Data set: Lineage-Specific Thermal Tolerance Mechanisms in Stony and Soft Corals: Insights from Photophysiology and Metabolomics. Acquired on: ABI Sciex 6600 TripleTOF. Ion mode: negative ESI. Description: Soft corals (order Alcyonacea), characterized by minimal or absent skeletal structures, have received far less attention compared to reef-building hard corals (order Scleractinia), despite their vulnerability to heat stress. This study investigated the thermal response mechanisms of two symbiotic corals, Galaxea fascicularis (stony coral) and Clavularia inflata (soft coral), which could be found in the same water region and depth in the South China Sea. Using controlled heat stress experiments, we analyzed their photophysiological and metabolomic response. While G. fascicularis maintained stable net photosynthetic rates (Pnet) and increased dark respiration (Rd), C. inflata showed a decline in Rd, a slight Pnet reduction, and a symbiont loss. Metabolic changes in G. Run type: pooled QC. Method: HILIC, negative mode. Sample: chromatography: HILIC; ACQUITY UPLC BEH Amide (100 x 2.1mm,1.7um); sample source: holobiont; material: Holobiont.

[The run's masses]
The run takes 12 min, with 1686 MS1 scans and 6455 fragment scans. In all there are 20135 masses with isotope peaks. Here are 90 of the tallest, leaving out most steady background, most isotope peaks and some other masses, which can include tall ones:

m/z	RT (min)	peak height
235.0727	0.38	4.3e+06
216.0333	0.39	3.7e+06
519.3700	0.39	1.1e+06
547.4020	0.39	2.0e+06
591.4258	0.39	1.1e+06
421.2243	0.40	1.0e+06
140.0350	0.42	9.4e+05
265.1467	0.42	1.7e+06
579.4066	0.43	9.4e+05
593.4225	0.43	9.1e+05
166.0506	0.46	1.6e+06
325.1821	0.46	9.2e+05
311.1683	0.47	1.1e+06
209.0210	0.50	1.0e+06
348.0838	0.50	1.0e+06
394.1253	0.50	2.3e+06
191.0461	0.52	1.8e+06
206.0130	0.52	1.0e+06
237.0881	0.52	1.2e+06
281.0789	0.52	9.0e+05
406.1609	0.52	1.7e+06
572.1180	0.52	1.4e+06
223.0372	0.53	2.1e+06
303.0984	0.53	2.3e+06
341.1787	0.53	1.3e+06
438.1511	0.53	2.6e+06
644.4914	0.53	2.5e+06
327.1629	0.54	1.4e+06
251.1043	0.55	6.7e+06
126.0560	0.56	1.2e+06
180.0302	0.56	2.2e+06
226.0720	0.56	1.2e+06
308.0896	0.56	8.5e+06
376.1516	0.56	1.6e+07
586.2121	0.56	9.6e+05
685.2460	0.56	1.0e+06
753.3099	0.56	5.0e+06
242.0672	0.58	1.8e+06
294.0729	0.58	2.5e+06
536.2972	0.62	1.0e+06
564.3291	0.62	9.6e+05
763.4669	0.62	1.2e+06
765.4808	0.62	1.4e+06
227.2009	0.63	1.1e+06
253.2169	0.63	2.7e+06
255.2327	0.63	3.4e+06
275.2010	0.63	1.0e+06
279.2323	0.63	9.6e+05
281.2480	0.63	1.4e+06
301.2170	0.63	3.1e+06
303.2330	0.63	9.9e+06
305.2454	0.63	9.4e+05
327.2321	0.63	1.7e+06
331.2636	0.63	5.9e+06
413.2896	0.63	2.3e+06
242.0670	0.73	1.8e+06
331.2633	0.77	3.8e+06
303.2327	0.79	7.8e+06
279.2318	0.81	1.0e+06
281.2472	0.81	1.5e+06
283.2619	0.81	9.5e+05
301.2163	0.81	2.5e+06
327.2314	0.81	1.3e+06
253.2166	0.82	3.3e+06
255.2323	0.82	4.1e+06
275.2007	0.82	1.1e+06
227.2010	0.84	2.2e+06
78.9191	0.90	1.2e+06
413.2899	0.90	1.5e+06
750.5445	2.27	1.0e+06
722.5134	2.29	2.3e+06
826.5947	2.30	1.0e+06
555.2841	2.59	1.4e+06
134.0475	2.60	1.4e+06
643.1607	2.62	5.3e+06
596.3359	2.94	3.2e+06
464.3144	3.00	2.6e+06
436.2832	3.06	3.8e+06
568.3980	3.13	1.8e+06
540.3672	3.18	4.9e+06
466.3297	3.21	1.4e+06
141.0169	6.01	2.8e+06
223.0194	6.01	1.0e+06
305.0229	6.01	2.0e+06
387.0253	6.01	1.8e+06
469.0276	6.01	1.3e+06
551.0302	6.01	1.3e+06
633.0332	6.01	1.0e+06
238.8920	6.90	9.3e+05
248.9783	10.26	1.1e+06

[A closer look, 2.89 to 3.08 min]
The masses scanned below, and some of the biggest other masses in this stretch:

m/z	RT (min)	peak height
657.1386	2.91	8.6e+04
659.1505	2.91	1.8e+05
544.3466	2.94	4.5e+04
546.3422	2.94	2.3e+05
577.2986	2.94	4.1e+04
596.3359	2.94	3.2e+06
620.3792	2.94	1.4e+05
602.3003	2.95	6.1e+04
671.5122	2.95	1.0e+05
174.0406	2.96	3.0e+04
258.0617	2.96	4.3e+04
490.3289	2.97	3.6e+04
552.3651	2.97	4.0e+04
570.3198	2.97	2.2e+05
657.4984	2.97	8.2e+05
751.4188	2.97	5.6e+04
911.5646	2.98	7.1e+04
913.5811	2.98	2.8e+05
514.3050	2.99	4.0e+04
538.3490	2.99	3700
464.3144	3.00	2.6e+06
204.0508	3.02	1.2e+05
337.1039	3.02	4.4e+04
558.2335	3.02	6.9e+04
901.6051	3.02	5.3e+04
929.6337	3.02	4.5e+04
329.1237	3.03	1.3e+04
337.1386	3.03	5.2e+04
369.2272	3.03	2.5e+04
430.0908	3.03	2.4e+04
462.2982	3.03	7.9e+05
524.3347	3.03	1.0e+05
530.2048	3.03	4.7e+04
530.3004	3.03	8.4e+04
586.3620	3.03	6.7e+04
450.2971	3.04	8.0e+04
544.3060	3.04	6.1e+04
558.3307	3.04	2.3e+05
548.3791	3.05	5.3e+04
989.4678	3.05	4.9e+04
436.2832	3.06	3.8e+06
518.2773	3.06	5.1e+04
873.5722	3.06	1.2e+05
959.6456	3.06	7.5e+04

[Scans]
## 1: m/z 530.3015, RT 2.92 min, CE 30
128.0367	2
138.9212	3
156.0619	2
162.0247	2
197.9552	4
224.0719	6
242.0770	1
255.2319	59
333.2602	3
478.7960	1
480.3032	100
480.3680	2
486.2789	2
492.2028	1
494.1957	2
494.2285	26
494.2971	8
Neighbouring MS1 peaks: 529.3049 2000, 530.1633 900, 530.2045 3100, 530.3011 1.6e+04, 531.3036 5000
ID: The ion is C24H50ClNO7P-.

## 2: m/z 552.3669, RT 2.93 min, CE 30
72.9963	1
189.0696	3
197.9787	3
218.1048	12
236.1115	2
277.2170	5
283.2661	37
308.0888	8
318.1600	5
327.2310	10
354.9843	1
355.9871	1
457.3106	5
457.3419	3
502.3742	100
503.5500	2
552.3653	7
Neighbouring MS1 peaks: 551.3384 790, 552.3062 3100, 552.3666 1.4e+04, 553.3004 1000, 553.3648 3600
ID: Tentatively LDGCC 18:0, CCCCCCCCCCCCCCCCCC(=O)OCC(O)COC(OCC[N+](C)(C)C)C(=O)[O-] or a related isomer (C28H55NO7, [M+Cl]-). Confidence 0.56.
Fragment ions: 552.3653 precursor; 502.3742 C27H52NO7-; 457.3106 C26H46ClO4-; 283.2661 C18H35O2-; 277.2170 C18H29O2-; 218.1048 C9H16NO5-

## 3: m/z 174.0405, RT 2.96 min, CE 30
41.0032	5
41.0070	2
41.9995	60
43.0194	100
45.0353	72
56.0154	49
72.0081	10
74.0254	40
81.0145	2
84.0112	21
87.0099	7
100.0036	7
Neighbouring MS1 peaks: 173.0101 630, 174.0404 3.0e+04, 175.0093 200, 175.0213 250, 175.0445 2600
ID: C6H8NO5-; most likely C6H9NO5 as [M-H]-. No structure assigned. Confidence 0.99. Likely class: Carboxylic acids and derivatives.
Fragment ions: 100.0036 C3H2NO3-; 87.0099 C3H3O3-; 74.0254 C2H4NO2-; 72.0081 C2H2NO2-; 56.0154 C2H2NO-; 45.0353 C2H5O-; 43.0194 C2H3O-; 41.9995 CNO-; 41.0032 C2HO-
Candidates for C6H9NO5 [M-H]-, with the chance of each: 2-[(2-ethoxy-2-oxoacetyl)amino]acetic acid, CCOC(=O)C(=O)NCC(=O)O (0.37); 1-O-ethyl 2-O-[(2E)-2-hydroxyiminoethyl], CCOC(=O)C(=O)OCC=NO (0.05); 2-[(2-ethoxy-2-oxoethyl)amino]-2-oxoacetic acid, CCOC(=O)CNC(=O)C(=O)O (0.03); none of these (0.55)

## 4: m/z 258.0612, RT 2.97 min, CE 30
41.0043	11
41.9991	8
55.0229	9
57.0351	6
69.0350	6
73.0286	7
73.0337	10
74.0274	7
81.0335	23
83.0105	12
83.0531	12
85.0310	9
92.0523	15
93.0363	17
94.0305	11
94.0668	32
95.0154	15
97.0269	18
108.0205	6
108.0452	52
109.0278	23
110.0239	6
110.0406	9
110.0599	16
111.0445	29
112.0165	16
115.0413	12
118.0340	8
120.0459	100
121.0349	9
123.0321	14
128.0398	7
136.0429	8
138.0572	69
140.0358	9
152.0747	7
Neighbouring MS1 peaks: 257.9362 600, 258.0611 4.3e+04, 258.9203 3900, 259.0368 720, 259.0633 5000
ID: C10H12NO7-; most likely C10H13NO7 as [M-H]-. No structure assigned. Confidence 0.93.
Fragment ions: 140.0358 C6H6NO3-; 138.0572 C7H8NO2-; 120.0459 C7H6NO-; 115.0413 C5H7O3-; 111.0445 C6H7O2-; 110.0599 C6H8NO-; 110.0239 C5H4NO2-; 108.0452 C6H6NO-; 94.0668 C6H8N-; 94.0305 C5H4NO-; 81.0335 C5H5O-; 73.0286 C3H5O2-; 69.0350 C4H5O-; 57.0351 C3H5O-; 41.9991 CNO-; 41.0043 C2HO-

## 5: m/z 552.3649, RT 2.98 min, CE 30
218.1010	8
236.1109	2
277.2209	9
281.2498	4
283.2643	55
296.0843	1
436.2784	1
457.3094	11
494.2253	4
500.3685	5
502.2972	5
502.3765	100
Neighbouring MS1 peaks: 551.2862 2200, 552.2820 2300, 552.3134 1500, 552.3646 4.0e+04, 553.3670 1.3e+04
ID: Tentatively LDGCC 18:0, CCCCCCCCCCCCCCCCCC(=O)OCC(O)COC(OCC[N+](C)(C)C)C(=O)[O-] or a related isomer (C28H55NO7, [M+Cl]-). Confidence 0.56.
Fragment ions: 502.3765 C27H52NO7-; 457.3094 C26H46ClO4-; 283.2643 C18H35O2-; 281.2498 C18H33O2-

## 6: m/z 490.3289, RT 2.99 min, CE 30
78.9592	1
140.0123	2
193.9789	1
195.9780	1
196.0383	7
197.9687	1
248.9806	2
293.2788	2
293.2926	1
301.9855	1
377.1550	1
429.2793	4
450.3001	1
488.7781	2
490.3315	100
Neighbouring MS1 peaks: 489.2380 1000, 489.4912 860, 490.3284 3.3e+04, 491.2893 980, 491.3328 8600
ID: A weak lead: LPE O-20:2, C25H50NO6P, [M-H]-. This scan alone may not settle the call. Confidence 0.61.
Fragment ions: 490.3315 precursor; 450.3001 C22H45NO6P-; 429.2793 C23H42O5P-; 196.0383 C5H11NO5P-; 140.0123 C2H7NO4P-; 78.9592 O3P-

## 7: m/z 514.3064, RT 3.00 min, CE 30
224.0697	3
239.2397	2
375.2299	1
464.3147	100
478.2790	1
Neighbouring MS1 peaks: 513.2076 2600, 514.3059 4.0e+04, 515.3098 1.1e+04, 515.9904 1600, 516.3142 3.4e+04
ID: C24H50ClNO6P-; most likely C24H50NO6P as [M+Cl]-. No structure assigned.

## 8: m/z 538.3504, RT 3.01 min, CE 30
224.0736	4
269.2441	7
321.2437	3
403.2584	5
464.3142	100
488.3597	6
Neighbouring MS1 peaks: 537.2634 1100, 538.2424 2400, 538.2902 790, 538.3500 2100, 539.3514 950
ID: Comes out with scan 7, and the two masses fit one molecule, C24H50NO6P, as [M+Cl]- there and [M+CH3COO]- here. That would make the ion C26H53NO8P-.
Fragment ions: 464.3142 C23H47NO6P-

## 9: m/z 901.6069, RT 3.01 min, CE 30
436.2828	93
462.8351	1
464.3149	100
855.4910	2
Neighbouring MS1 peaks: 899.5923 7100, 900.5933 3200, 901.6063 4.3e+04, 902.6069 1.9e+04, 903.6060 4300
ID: Ion formula probably C44H91N2O12P2-. Another ion of the same compound would help confirm this. Confidence 0.73.

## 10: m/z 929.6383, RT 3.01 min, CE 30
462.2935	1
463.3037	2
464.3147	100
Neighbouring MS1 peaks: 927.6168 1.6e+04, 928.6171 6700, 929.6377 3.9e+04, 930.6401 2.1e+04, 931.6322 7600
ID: The ion is C46H95N2O12P2-. Confidence 0.98. Likely class: Glycerophospholipids. Another ion of the same compound would help confirm this.

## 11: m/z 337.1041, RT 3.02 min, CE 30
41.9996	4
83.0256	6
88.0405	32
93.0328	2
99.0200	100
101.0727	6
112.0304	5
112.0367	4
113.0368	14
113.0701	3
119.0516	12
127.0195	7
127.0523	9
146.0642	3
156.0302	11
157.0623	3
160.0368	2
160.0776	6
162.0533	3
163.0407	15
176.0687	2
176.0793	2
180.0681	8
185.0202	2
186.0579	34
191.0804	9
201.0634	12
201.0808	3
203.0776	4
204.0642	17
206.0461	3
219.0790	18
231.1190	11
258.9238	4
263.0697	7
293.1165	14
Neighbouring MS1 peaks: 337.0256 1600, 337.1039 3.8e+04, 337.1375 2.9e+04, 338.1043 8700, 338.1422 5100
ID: Mass differences fit CO2 to 293.1165. Fragments with one fitting formula: 101.0727 C4H9N2O-, 88.0405 C3H6NO2-, 83.0256 C3H3N2O-.

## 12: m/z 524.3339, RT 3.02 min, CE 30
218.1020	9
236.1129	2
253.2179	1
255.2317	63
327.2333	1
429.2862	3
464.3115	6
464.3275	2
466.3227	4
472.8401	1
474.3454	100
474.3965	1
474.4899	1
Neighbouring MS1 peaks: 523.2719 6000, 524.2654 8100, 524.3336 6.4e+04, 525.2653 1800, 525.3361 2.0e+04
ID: The ion is C25H51NO8P-. Another ion of the same compound would help confirm this.

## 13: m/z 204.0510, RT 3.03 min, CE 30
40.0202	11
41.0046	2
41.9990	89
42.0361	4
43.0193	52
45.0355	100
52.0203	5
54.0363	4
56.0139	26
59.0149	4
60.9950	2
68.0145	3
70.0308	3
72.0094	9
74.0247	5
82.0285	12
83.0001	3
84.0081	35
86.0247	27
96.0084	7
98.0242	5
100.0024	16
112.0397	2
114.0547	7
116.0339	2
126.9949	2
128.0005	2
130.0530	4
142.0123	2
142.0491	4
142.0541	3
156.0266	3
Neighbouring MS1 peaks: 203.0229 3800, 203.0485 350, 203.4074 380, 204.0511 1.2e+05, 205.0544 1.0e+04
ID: C7H10NO6-; most likely C7H11NO6 as [M-H]-. No structure assigned. Confidence 0.98. Likely class: Carboxylic acids and derivatives.
Fragment ions: 114.0547 C5H8NO2-; 98.0242 C4H4NO2-; 96.0084 C4H2NO2-; 86.0247 C3H4NO2-; 84.0081 C3H2NO2-; 82.0285 C4H4NO-; 74.0247 C2H4NO2-; 72.0094 C2H2NO2-; 56.0139 C2H2NO-; 52.0203 C3H2N-; 45.0355 C2H5O-; 43.0193 C2H3O-; 41.9990 CNO-; 40.0202 C2H2N-
Candidates for C7H11NO6 [M-H]-, with the chance of each: 2-[(2-ethoxy-2-oxoacetyl)amino]-3-hydroxypropanoic acid, CCOC(=O)C(=O)NC(CO)C(=O)O (0.40); none of these (0.60)

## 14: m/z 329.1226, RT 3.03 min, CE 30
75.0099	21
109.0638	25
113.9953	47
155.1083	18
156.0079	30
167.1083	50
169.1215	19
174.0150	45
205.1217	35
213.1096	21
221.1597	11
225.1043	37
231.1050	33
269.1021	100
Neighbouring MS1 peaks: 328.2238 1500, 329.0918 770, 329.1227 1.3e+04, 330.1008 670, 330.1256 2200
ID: Ion formula probably C15H21O8-. Confidence 0.58.
Fragment ions: 269.1021 C13H17O6-; 205.1217 C13H17O2-; 167.1083 C10H15O2-; 155.1083 C9H15O2-; 75.0099 C2H3O3-

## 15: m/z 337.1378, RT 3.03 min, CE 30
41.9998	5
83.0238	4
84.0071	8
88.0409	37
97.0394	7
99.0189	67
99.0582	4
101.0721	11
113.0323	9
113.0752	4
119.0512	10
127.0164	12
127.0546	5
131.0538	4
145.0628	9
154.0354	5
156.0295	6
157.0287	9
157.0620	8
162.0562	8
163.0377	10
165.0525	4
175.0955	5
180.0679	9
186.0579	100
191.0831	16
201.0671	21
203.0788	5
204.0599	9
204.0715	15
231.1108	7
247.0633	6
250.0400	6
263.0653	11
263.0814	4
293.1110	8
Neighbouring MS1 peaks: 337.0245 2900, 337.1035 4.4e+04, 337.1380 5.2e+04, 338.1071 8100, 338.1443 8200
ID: C16H21N2O6-; most likely C16H22N2O6 as [M-H]-. No structure assigned. Confidence 0.91. Likely class: Carboxylic acids and derivatives. This scan alone may not settle the call.
Fragment ions: 263.0653 C12H11N2O5-; 201.0671 C11H9N2O2-; 191.0831 C10H11N2O2-; 180.0679 C9H10NO3-; 162.0562 C9H8NO2-; 157.0620 C6H9N2O3-; 156.0295 C6H6NO4-; 154.0354 C3H8NO6-; 145.0628 C5H9N2O3-; 127.0546 C10H7-; 119.0512 C8H7O-; 101.0721 C4H9N2O-; 99.0189 C3H3N2O2-; 97.0394 C4H5N2O-; 88.0409 C3H6NO2-; 83.0238 C3H3N2O-; 41.9998 CNO-
Candidates for C16H22N2O6 [M-H]-, with the chance of each: CC(NC(=O)C(NC(=O)C(O)Cc1ccccc1)C(C)O)C(=O)O (in silico) (0.17); none of these (0.83)

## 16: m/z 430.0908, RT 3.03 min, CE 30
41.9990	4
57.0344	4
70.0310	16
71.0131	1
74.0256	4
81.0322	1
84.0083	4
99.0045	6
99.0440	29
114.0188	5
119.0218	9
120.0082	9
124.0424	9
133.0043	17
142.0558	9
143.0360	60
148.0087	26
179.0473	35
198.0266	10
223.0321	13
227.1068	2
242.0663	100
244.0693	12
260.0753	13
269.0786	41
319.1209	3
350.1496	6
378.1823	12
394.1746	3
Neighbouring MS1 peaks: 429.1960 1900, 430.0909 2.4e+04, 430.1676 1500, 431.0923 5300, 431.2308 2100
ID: Fragments with one fitting formula: 114.0188 C4H4NO3-, 70.0310 C3H4NO-. Tentative formulas, best first: C16H20N3O9S-, score 0.35.

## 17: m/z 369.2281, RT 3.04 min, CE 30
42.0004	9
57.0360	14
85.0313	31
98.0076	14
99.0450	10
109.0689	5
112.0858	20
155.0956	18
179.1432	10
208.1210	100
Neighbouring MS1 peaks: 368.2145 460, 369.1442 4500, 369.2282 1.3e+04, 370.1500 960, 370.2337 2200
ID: Ion formula probably C20H33O6-. This scan alone may not settle the call. Some main peaks are unassigned, so the spectrum may be mixed.

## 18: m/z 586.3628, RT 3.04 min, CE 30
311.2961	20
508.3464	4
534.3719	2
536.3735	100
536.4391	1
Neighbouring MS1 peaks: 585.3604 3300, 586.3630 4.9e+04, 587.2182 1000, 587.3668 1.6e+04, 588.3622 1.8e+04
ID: Ion formula probably C28H58ClNO7P-.

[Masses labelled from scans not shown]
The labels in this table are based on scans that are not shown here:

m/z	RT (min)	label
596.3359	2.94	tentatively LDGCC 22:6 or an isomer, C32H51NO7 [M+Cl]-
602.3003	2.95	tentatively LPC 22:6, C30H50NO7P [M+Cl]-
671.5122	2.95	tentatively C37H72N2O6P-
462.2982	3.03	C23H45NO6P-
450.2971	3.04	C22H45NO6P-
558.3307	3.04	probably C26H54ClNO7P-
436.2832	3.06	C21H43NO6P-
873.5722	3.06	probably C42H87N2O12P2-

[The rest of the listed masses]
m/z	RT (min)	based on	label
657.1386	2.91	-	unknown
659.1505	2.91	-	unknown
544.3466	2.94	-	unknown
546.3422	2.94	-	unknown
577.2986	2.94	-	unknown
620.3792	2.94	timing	probably [M+CH3COO]- of the molecule that gives 596.3359 (tentatively LDGCC 22:6 or an isomer)
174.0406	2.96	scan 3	probably C6H9NO5 [M-H]-
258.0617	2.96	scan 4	probably C10H13NO7 [M-H]-
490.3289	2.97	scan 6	tentatively LPE O-20:2, C25H50NO6P [M-H]-
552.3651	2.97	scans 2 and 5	tentatively LDGCC 18:0 or an isomer, C28H55NO7 [M+Cl]-
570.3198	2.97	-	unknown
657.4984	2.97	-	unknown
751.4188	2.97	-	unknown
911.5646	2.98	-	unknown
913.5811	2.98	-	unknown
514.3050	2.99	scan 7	probably C24H50NO6P [M+Cl]-
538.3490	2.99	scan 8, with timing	probably [M+CH3COO]- of the molecule that gives 514.3050 (C24H50NO6P)
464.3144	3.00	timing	probably [M-H]- of the molecule that gives 524.3347 (C23H48NO6P)
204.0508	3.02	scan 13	probably C7H11NO6 [M-H]-
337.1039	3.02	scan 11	unknown
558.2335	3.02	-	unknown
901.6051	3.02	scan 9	tentatively C44H91N2O12P2-
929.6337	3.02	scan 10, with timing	probably [2M-H]- of the molecule that gives 524.3347 (C23H48NO6P)
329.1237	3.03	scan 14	tentatively C15H21O8-
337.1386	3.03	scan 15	probably C16H22N2O6 [M-H]-
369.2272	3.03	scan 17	tentatively C20H33O6- (the spectrum may be mixed)
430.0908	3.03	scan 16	unknown
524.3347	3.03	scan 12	probably C25H51NO8P-, which with 464.3144 and 929.6337 fits [M+CH3COO]- of C23H48NO6P
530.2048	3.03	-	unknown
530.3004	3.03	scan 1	probably C24H50ClNO7P-
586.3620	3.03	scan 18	tentatively C28H58ClNO7P-
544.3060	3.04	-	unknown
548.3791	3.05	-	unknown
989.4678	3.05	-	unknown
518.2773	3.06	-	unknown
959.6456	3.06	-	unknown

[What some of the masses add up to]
- At 2.94 min, 2 masses probably come from one molecule, tentatively LDGCC 22:6 or an isomer (C32H51NO7): 596.3359 [M+Cl]- and 620.3792 [M+CH3COO]-.
- At 2.99 min, 2 masses probably come from one molecule, C24H50NO6P: 514.3050 [M+Cl]- and 538.3490 [M+CH3COO]-.
- At 3.03 min, 3 masses probably come from one molecule, C23H48NO6P: 524.3347 [M+CH3COO]-, 464.3144 [M-H]- and 929.6337 [2M-H]-.